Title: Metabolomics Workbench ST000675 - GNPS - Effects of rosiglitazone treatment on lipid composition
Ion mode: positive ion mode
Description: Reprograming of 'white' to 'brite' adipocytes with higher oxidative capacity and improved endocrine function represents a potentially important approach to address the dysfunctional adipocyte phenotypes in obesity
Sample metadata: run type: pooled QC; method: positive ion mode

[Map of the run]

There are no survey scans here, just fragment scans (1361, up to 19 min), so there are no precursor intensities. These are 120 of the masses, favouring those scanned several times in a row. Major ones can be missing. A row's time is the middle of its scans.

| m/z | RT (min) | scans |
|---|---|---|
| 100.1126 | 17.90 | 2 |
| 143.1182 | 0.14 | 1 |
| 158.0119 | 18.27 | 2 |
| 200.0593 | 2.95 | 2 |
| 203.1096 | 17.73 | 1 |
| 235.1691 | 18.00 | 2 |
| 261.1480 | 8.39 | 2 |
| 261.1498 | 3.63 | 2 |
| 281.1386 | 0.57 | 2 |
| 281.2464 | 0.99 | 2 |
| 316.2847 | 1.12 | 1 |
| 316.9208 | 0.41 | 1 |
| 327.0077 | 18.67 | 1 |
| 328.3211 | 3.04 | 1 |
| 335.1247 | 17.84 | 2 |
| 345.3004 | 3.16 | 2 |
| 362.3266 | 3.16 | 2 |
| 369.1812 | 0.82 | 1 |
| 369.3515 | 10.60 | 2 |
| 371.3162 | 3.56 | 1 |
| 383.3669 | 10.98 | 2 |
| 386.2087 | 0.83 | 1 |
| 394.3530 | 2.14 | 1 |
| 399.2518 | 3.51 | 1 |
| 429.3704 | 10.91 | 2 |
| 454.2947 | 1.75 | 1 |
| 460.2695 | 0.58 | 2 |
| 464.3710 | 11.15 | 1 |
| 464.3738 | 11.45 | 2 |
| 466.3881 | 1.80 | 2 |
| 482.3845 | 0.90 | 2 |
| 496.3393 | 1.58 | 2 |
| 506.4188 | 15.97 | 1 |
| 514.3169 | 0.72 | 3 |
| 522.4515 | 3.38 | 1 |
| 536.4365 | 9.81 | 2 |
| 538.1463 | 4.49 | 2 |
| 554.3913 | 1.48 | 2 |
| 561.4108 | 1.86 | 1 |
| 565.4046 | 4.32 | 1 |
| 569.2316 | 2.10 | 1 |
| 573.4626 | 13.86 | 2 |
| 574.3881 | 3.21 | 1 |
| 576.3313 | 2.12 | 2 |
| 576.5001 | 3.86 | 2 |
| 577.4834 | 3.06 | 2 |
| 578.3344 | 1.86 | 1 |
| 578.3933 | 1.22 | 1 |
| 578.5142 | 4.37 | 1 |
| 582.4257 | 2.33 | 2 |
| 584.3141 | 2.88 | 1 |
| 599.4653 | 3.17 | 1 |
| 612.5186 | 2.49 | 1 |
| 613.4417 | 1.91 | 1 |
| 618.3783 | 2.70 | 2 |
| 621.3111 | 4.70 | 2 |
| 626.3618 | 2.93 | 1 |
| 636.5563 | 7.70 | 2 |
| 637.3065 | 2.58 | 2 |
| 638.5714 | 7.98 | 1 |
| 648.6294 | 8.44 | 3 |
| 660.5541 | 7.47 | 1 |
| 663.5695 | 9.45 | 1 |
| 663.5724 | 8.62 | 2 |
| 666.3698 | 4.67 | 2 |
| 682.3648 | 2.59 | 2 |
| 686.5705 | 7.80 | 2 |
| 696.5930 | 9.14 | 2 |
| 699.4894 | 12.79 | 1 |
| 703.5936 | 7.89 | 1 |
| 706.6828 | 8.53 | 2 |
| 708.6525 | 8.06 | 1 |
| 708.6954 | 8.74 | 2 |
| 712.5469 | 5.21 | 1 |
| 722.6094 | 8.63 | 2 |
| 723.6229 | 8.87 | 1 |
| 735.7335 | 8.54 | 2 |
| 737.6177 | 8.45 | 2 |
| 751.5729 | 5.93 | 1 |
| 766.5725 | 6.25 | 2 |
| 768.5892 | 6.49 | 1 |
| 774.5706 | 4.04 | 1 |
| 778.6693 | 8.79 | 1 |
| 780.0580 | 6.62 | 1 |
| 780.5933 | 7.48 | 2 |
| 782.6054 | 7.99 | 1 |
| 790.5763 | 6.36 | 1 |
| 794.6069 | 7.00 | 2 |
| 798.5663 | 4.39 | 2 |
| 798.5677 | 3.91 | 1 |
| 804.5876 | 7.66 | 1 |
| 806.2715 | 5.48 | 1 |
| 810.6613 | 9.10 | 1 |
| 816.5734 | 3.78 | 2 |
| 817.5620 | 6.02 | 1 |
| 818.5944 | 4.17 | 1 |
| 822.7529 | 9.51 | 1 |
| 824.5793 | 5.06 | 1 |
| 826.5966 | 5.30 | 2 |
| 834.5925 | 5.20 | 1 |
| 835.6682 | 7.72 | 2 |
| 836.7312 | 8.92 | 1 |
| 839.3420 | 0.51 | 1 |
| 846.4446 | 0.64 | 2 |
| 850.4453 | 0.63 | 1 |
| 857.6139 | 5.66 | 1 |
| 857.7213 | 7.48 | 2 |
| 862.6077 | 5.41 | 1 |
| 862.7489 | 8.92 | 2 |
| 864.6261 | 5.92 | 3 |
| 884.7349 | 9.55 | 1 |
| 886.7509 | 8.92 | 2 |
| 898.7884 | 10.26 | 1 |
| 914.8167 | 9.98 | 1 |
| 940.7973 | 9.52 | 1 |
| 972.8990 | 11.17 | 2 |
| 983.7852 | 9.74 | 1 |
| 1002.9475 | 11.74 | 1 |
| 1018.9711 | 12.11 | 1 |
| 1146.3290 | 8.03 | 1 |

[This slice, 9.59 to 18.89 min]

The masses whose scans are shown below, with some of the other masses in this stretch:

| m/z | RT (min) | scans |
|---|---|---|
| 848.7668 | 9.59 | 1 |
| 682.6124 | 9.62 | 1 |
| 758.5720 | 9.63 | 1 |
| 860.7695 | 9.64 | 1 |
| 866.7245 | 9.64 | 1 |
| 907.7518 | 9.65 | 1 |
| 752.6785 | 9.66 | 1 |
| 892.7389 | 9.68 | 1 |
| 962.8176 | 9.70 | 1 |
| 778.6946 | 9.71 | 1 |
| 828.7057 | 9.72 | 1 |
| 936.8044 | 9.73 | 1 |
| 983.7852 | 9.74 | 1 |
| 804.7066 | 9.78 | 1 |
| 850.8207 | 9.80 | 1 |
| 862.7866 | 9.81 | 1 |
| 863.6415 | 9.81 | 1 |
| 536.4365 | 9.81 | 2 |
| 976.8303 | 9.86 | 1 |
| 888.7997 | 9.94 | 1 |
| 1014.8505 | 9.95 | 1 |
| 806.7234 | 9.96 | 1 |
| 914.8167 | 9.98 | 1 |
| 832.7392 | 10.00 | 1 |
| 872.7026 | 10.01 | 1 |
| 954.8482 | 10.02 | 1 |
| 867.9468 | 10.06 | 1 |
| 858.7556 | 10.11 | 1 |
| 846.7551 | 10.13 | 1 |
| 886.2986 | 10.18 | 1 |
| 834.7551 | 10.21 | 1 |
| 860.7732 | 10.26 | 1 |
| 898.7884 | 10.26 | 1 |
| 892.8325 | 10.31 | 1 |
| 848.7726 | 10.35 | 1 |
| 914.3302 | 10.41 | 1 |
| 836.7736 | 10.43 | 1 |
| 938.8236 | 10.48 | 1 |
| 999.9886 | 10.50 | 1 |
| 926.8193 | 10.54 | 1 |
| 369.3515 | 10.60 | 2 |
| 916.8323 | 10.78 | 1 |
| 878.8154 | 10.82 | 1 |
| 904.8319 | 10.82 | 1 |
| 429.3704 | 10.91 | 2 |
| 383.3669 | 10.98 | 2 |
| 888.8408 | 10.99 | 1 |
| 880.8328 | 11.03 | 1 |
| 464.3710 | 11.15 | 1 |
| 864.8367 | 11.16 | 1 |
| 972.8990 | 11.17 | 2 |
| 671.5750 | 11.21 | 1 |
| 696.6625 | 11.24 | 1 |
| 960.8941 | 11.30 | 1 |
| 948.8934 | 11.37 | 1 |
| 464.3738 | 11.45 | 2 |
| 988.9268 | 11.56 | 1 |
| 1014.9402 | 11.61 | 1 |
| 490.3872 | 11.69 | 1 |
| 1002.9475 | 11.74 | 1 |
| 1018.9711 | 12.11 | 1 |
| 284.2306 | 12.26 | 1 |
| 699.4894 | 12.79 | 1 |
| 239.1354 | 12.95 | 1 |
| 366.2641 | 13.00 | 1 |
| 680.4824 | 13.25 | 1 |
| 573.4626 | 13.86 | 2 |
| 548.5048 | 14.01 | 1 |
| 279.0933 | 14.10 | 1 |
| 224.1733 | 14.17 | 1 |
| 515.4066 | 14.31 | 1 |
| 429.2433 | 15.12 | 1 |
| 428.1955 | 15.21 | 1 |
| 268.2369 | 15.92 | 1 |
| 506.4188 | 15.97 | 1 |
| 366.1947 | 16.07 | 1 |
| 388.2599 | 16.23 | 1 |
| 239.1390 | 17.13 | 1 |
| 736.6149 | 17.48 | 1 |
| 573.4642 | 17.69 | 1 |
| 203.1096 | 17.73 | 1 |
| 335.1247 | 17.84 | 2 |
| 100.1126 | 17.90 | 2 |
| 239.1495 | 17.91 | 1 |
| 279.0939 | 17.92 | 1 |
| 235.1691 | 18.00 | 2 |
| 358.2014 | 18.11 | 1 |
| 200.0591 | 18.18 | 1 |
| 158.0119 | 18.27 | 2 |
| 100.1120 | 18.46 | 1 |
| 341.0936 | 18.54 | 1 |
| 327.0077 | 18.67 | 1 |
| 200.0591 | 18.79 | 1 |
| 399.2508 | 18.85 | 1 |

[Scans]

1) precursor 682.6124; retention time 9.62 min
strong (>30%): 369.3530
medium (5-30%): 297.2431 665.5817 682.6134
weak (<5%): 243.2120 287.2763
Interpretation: Lipid CE 18:2;O (C45H76O3, [M+NH4]+); chains and positions are not fixed. Estimated probability 0.98.
Peak formulas, by exact mass: m/z 682.6134 C45H80NO3+ precursor | m/z 369.3530 C27H45+ | m/z 297.2431 C18H33O3+

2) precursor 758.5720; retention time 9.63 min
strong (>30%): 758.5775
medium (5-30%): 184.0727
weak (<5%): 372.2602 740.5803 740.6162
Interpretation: Ion C42H81NO8P+, likely [M+H]+ of C42H80NO8P; structure open. Estimated probability 0.92.
Peak formulas, by exact mass: m/z 758.5775 C42H81NO8P+ precursor | m/z 184.0727 C5H15NO4P+

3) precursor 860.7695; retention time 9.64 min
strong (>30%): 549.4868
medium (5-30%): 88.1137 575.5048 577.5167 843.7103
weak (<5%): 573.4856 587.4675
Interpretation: Ion C54H102NO6+, likely [M+NH4]+ of C54H98O6; structure open. Estimated probability 0.94. Likely class: Glycerolipids.
Peak formulas, by exact mass: m/z 577.5167 C37H69O4+ | m/z 575.5048 C37H67O4+ | m/z 549.4868 C35H65O4+

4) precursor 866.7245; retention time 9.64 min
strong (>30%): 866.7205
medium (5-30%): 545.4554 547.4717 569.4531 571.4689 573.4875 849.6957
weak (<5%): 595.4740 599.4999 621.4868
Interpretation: Level 3: TG 52:7 | C55H92O6 | [M+NH4]+.
Peak formulas, by exact mass: m/z 866.7205 C55H96NO6+ precursor | m/z 849.6957 C55H93O6+ loss of NH3 | m/z 621.4868 C41H65O4+ | m/z 595.4740 C39H63O4+ | m/z 573.4875 C37H65O4+ | m/z 547.4717 C35H63O4+ | m/z 545.4554 C35H61O4+

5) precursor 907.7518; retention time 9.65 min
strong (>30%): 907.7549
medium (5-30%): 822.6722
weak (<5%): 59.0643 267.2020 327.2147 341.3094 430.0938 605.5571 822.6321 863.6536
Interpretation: Composition C57H99N2O6+; not identified further. This ion alone may not settle the call. Estimated probability 0.96.
Peak formulas, by exact mass: m/z 907.7549 C57H99N2O6+ precursor | m/z 822.6722 C56H88NO3+

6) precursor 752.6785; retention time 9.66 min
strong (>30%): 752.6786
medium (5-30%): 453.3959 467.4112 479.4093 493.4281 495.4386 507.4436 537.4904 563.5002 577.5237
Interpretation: Level 3: TG 43:1 | C46H86O6 | [M+NH4]+. Only the total of carbons and double bonds is known.
Peak formulas, by exact mass: m/z 752.6786 C46H90NO6+ precursor | m/z 577.5237 C37H69O4+ | m/z 537.4904 C34H65O4+ | m/z 507.4436 C32H59O4+ | m/z 495.4386 C31H59O4+ | m/z 493.4281 C31H57O4+ | m/z 479.4093 C30H55O4+ | m/z 467.4112 C29H55O4+ | m/z 453.3959 C28H53O4+

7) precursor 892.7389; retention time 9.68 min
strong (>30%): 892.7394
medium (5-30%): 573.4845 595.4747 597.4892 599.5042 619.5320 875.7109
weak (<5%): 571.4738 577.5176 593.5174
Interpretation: Lipid: TG 54:8 (C57H94O6, [M+NH4]+).
Peak formulas, by exact mass: m/z 892.7394 C57H98NO6+ precursor | m/z 875.7109 C57H95O6+ loss of NH3 | m/z 619.5320 C39H71O5+ | m/z 599.5042 C39H67O4+ | m/z 597.4892 C39H65O4+ | m/z 595.4747 C39H63O4+ | m/z 593.5174 C37H69O5+ | m/z 577.5176 C37H69O4+ | m/z 571.4738 C37H63O4+

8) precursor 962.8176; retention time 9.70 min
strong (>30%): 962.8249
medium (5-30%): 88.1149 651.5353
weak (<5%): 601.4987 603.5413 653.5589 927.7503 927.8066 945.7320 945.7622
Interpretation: Ion formula probably C62H108NO6+. Estimated probability 0.57.
Peak formulas, by exact mass: m/z 962.8249 C62H108NO6+ precursor | m/z 651.5353 C43H71O4+ | m/z 601.4987 C42H65O2+

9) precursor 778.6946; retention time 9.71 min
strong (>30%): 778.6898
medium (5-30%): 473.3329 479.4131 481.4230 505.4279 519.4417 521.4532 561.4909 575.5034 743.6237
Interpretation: Composition C48H92NO6+; not identified further. Estimated probability 1.00. Likely class: Glycerolipids.
Peak formulas, by exact mass: m/z 778.6898 C48H92NO6+ precursor | m/z 575.5034 C37H67O4+ | m/z 561.4909 C36H65O4+ | m/z 519.4417 C33H59O4+ | m/z 505.4279 C32H57O4+ | m/z 481.4230 C30H57O4+ | m/z 479.4131 C30H55O4+

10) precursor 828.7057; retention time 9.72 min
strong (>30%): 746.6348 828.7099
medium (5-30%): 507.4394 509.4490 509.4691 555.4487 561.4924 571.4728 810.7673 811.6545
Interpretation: Ion formula probably C52H94NO6+. Estimated probability 0.80.
Peak formulas, by exact mass: m/z 828.7099 C52H94NO6+ precursor | m/z 746.6348 C46H84NO6+ loss of C6H10 | m/z 571.4728 C37H63O4+ | m/z 561.4924 C36H65O4+ | m/z 507.4394 C32H59O4+

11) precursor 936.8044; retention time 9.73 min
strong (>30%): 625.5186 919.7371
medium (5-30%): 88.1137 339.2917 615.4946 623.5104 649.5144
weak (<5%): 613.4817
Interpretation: Ion C60H106NO6+, likely [M+NH4]+ of C60H102O6; structure open. Estimated probability 0.81.
Peak formulas, by exact mass: m/z 625.5186 C41H69O4+ | m/z 613.4817 C39H65O5+ | m/z 339.2917 C21H39O3+

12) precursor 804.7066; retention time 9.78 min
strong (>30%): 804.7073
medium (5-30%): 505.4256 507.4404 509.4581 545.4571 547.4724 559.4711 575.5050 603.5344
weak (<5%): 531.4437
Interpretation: Composition C50H94NO6+; not identified further. Estimated probability 0.98. Likely class: Glycerolipids.
Peak formulas, by exact mass: m/z 804.7073 C50H94NO6+ precursor | m/z 603.5344 C39H71O4+ | m/z 575.5050 C37H67O4+ | m/z 559.4711 C36H63O4+ | m/z 547.4724 C35H63O4+ | m/z 545.4571 C35H61O4+ | m/z 531.4437 C34H59O4+ | m/z 509.4581 C32H61O4+ | m/z 507.4404 C32H59O4+ | m/z 505.4256 C32H57O4+

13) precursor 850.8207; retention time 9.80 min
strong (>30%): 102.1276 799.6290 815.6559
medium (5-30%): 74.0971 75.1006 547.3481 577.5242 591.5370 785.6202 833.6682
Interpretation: Ion formula probably C54H108NO5+.

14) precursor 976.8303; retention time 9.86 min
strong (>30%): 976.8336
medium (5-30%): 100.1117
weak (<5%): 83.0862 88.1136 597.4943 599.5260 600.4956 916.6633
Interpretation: Ion formula probably C63H110NO6+. Estimated probability 0.54.
Peak formulas, by exact mass: m/z 976.8336 C63H110NO6+ precursor | m/z 600.4956 C42H64O2+• | m/z 599.5260 C36H71O6+ | m/z 100.1117 C6H14N+ | m/z 83.0862 C6H11+
Structure candidates for C63H109NO6 [M+H]+, most likely first: C=C(CCC(OCCC=CCC=CCC)OCCC=CCC=CCC)OCCCCCCN(CCCCC)CCCCCCCC(=O)CCC(OCCC=CCC=CCC)OCCC=CCC=CCC, p=0.11 | not listed, p=0.89

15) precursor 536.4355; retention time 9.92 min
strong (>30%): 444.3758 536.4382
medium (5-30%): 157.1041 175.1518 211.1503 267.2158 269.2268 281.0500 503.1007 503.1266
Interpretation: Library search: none. No confident formula.

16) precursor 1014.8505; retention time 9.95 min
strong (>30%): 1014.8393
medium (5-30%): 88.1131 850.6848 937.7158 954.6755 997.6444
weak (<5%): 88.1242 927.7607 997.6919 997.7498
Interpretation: Ion formula probably C66H112NO6+.

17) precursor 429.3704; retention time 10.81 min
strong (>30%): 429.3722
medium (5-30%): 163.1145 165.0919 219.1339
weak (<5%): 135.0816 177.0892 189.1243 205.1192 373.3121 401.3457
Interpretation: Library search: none. No confident formula. By mass alone: 135.0816 C9H11O+.

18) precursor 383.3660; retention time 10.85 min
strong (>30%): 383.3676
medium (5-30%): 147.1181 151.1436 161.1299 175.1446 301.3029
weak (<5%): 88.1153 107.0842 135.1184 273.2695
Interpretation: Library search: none. No confident formula. By mass alone: 147.1181 C11H15+, 135.1184 C10H15+.

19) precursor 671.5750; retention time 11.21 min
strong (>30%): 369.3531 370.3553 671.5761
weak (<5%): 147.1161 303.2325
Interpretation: Tentatively the lipid CE 18:2 (C45H76O2, [M+Na]+). Estimated probability 0.53.
Peak formulas, by exact mass: m/z 671.5761 C45H76NaO2+ precursor | m/z 369.3531 C27H45+

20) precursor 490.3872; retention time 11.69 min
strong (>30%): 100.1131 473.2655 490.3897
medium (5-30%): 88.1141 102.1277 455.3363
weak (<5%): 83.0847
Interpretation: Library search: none. No confident formula. By mass alone: 102.1277 C6H16N+, 100.1131 C6H14N+, 83.0847 C6H11+.

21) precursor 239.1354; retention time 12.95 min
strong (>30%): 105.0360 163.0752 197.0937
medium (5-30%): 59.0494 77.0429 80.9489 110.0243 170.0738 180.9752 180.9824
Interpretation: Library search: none. No confident formula. By mass alone: 59.0494 C3H7O+.

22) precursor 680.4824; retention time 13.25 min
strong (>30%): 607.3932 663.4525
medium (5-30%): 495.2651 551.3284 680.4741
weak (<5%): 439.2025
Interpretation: [M+NH4]+ of C42H63O4P, probably Tris(2,4-di-tert-butylphenyl)phosphate, CC(C)(C)c1ccc(OP(=O)(Oc2ccc(C(C)(C)C)cc2C(C)(C)C)Oc2ccc(C(C)(C)C)cc2C(C)(C)C)c(C(C)(C)C)c1. Estimated probability 0.73. Likely class: Organic phosphoric acids and derivatives.
Peak formulas, by exact mass: m/z 680.4741 C42H67NO4P+ precursor | m/z 663.4525 C42H64O4P+ loss of NH3 | m/z 607.3932 C38H56O4P+ loss of C4H11N | m/z 551.3284 C34H48O4P+ | m/z 495.2651 C30H40O4P+ | m/z 439.2025 C26H32O4P+
Structure candidates for C42H63O4P [M+NH4]+, most likely first: Tris(2,4-di-tert-butylphenyl)phosphate, CC(C)(C)c1ccc(OP(=O)(Oc2ccc(C(C)(C)C)cc2C(C)(C)C)Oc2ccc(C(C)(C)C)cc2C(C)(C)C)c(C(C)(C)C)c1, p=0.73 | tris(3,5-ditert-butylphenyl) phosphate, CC(C)(C)c1cc(OP(=O)(Oc2cc(C(C)(C)C)cc(C(C)(C)C)c2)Oc2cc(C(C)(C)C)cc(C(C)(C)C)c2)cc(C(C)(C)C)c1, p=0.04 | not listed, p=0.23

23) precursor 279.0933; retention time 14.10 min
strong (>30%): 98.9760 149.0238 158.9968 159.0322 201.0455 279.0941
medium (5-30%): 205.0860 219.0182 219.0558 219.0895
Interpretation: Composition C18H16OP+; not identified further. Much of the strong signal is not assigned to this ion.

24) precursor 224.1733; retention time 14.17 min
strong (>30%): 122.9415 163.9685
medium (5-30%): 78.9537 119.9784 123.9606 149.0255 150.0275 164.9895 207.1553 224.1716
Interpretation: Reads as inorganic or metal-containing ion. Estimated probability 0.80.

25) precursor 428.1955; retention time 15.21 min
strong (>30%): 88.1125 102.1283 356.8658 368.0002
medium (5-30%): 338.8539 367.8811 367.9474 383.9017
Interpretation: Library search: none. No confident formula. By mass alone: 102.1283 C6H16N+, 88.1125 C5H14N+.

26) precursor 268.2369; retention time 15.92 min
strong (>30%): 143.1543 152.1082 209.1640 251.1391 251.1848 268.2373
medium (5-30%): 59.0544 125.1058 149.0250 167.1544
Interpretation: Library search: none. No confident formula. Mass differences fit C3H9N to 209.1640. By mass alone: 167.1544 C10H19N2+, 143.1543 C8H19N2+.

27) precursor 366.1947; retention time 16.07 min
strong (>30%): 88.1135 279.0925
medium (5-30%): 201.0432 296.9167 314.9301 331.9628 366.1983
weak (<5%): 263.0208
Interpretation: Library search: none. Tentative formulas, best first: C16H32NO6S+ 0.32. By mass alone: 88.1135 C5H14N+.

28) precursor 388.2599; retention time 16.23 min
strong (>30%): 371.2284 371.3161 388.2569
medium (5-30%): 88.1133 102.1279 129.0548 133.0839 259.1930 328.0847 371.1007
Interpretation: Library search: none. No confident formula. By mass alone: 102.1279 C6H16N+, 88.1133 C5H14N+.

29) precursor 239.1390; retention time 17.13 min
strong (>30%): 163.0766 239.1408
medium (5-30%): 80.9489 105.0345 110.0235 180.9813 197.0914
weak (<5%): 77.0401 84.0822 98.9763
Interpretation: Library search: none. No confident formula. Mass differences fit C3H6 to 197.0914. By mass alone: 110.0235 C5H4NO2+, 84.0822 C5H10N+.

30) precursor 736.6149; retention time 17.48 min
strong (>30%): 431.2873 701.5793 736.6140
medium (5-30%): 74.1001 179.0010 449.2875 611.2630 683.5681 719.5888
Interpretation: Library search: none. No confident formula. Mass differences fit NH3 to 719.5888, H2O + NH3 to 701.5793.

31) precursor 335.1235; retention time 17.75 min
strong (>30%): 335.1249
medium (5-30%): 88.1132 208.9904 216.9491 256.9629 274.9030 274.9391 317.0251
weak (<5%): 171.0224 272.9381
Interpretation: Ion formula probably C19H20NaO4+. This ion alone may not settle the call.

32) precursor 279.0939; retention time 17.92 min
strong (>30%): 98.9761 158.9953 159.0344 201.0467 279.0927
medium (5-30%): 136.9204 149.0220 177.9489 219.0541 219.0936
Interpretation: Composition C18H16OP+; not identified further. Much of the strong signal is not assigned to this ion.

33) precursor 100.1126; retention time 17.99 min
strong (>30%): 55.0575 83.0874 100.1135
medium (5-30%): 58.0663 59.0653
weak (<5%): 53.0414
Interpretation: Composition C6H14N+; not identified further.

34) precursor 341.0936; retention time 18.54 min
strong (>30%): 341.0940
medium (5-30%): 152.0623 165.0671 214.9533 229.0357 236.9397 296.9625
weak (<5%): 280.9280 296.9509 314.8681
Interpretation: Ion formula probably C19H18O4P+.

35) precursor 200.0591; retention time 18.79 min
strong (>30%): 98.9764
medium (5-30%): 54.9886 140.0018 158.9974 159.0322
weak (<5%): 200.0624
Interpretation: Reads as calcium adduct ion (CaC7H14NO3+). Estimated probability 0.58.

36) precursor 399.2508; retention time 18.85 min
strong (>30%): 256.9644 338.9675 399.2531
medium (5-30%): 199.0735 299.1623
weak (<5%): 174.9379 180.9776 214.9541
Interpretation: Ion formula probably C18H40O7P+. Much of the strong signal is not assigned to this ion.

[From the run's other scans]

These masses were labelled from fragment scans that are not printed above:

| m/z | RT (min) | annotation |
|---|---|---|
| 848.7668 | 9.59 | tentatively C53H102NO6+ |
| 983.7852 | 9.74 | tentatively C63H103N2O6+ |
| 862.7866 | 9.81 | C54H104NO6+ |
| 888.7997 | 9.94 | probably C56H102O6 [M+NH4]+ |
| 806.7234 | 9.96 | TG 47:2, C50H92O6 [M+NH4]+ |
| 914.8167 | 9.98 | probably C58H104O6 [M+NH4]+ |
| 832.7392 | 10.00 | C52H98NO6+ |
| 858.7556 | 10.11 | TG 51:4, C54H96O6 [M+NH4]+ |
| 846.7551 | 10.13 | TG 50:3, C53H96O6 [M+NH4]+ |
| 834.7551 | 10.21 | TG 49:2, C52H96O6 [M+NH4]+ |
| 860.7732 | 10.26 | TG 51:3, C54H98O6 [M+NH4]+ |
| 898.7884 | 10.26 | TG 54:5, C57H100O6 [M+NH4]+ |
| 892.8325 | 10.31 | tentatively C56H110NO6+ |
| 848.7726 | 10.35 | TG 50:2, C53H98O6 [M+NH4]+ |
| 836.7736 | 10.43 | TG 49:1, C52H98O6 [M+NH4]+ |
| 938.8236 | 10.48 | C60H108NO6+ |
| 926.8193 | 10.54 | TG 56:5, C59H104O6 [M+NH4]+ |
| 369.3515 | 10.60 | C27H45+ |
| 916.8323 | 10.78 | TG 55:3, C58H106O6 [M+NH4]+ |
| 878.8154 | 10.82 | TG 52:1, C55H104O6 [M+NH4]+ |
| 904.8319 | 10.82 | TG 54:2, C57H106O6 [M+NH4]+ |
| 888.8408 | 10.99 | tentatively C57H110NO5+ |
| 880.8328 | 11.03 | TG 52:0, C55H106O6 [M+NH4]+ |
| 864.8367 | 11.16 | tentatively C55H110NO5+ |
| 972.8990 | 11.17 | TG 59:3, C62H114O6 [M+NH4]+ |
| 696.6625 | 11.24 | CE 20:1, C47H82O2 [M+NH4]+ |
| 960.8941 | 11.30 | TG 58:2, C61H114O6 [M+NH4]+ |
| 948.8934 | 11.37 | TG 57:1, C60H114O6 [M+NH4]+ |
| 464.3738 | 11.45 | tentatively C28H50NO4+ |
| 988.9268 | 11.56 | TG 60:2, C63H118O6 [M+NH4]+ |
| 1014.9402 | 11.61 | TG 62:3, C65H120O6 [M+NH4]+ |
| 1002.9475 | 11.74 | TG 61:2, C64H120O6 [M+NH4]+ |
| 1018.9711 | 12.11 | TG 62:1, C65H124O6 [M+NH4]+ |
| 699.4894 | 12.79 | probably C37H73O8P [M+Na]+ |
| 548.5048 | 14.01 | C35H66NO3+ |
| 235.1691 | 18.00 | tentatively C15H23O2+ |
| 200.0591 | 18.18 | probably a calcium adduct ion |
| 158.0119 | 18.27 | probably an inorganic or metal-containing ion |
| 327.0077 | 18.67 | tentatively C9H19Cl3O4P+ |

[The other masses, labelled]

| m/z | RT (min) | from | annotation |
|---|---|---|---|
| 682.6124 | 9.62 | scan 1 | CE 18:2;O, C45H76O3 [M+NH4]+ |
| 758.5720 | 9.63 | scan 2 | probably C42H80NO8P [M+H]+ |
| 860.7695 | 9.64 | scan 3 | probably C54H98O6 [M+NH4]+ |
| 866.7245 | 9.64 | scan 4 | TG 52:7, C55H92O6 [M+NH4]+ |
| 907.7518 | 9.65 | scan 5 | probably C57H99N2O6+ |
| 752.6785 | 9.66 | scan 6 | TG 43:1, C46H86O6 [M+NH4]+ |
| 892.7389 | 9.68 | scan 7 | TG 54:8, C57H94O6 [M+NH4]+ |
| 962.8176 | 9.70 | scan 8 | tentatively C62H108NO6+ |
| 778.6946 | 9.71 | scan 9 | C48H92NO6+ |
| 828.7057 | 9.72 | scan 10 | tentatively C52H94NO6+ |
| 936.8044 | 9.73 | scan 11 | probably C60H102O6 [M+NH4]+ |
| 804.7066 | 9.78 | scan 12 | C50H94NO6+ |
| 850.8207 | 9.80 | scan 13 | tentatively C54H108NO5+ |
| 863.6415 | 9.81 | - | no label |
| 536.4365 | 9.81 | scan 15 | no label |
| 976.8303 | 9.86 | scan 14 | tentatively C63H110NO6+ |
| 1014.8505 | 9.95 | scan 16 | tentatively C66H112NO6+ |
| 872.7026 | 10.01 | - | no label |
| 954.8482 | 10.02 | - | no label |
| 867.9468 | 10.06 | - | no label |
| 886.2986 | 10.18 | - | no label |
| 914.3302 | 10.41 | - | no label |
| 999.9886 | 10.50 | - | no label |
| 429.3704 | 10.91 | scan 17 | no label |
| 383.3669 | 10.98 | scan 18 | no label |
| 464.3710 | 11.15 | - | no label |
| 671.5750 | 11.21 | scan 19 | tentatively CE 18:2, C45H76O2 [M+Na]+ |
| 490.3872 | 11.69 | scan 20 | no label |
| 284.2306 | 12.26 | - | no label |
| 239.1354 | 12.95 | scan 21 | no label |
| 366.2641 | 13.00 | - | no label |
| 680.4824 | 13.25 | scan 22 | likely Tris(2,4-di-tert-butylphenyl)phosphate, C42H63O4P [M+NH4]+, usually a lab contaminant |
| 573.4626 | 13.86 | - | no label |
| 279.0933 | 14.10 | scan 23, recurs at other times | probably C18H16OP+ (the spectrum may be mixed) (perhaps background, or a peak's tail) |
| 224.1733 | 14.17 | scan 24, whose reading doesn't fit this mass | no label |
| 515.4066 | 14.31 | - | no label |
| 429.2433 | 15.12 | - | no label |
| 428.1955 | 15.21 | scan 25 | no label |
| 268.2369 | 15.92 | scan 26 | no label |
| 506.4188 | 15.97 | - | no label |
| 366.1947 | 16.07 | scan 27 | no label |
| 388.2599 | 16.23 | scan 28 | no label |
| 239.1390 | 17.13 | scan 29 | no label |
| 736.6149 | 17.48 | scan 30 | no label |
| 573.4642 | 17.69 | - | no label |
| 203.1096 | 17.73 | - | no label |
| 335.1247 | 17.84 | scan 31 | tentatively C19H20NaO4+ |
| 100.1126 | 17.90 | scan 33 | probably C6H14N+ |
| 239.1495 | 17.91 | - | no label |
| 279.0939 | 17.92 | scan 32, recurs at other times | probably C18H16OP+ (the spectrum may be mixed) (perhaps background, or a peak's tail) |
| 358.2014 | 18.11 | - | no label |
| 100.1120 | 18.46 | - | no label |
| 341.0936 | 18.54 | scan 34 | tentatively C19H18O4P+ |
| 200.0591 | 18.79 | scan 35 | probably a calcium adduct ion |
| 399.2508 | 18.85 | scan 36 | tentatively C18H40O7P+ (the spectrum may be mixed) |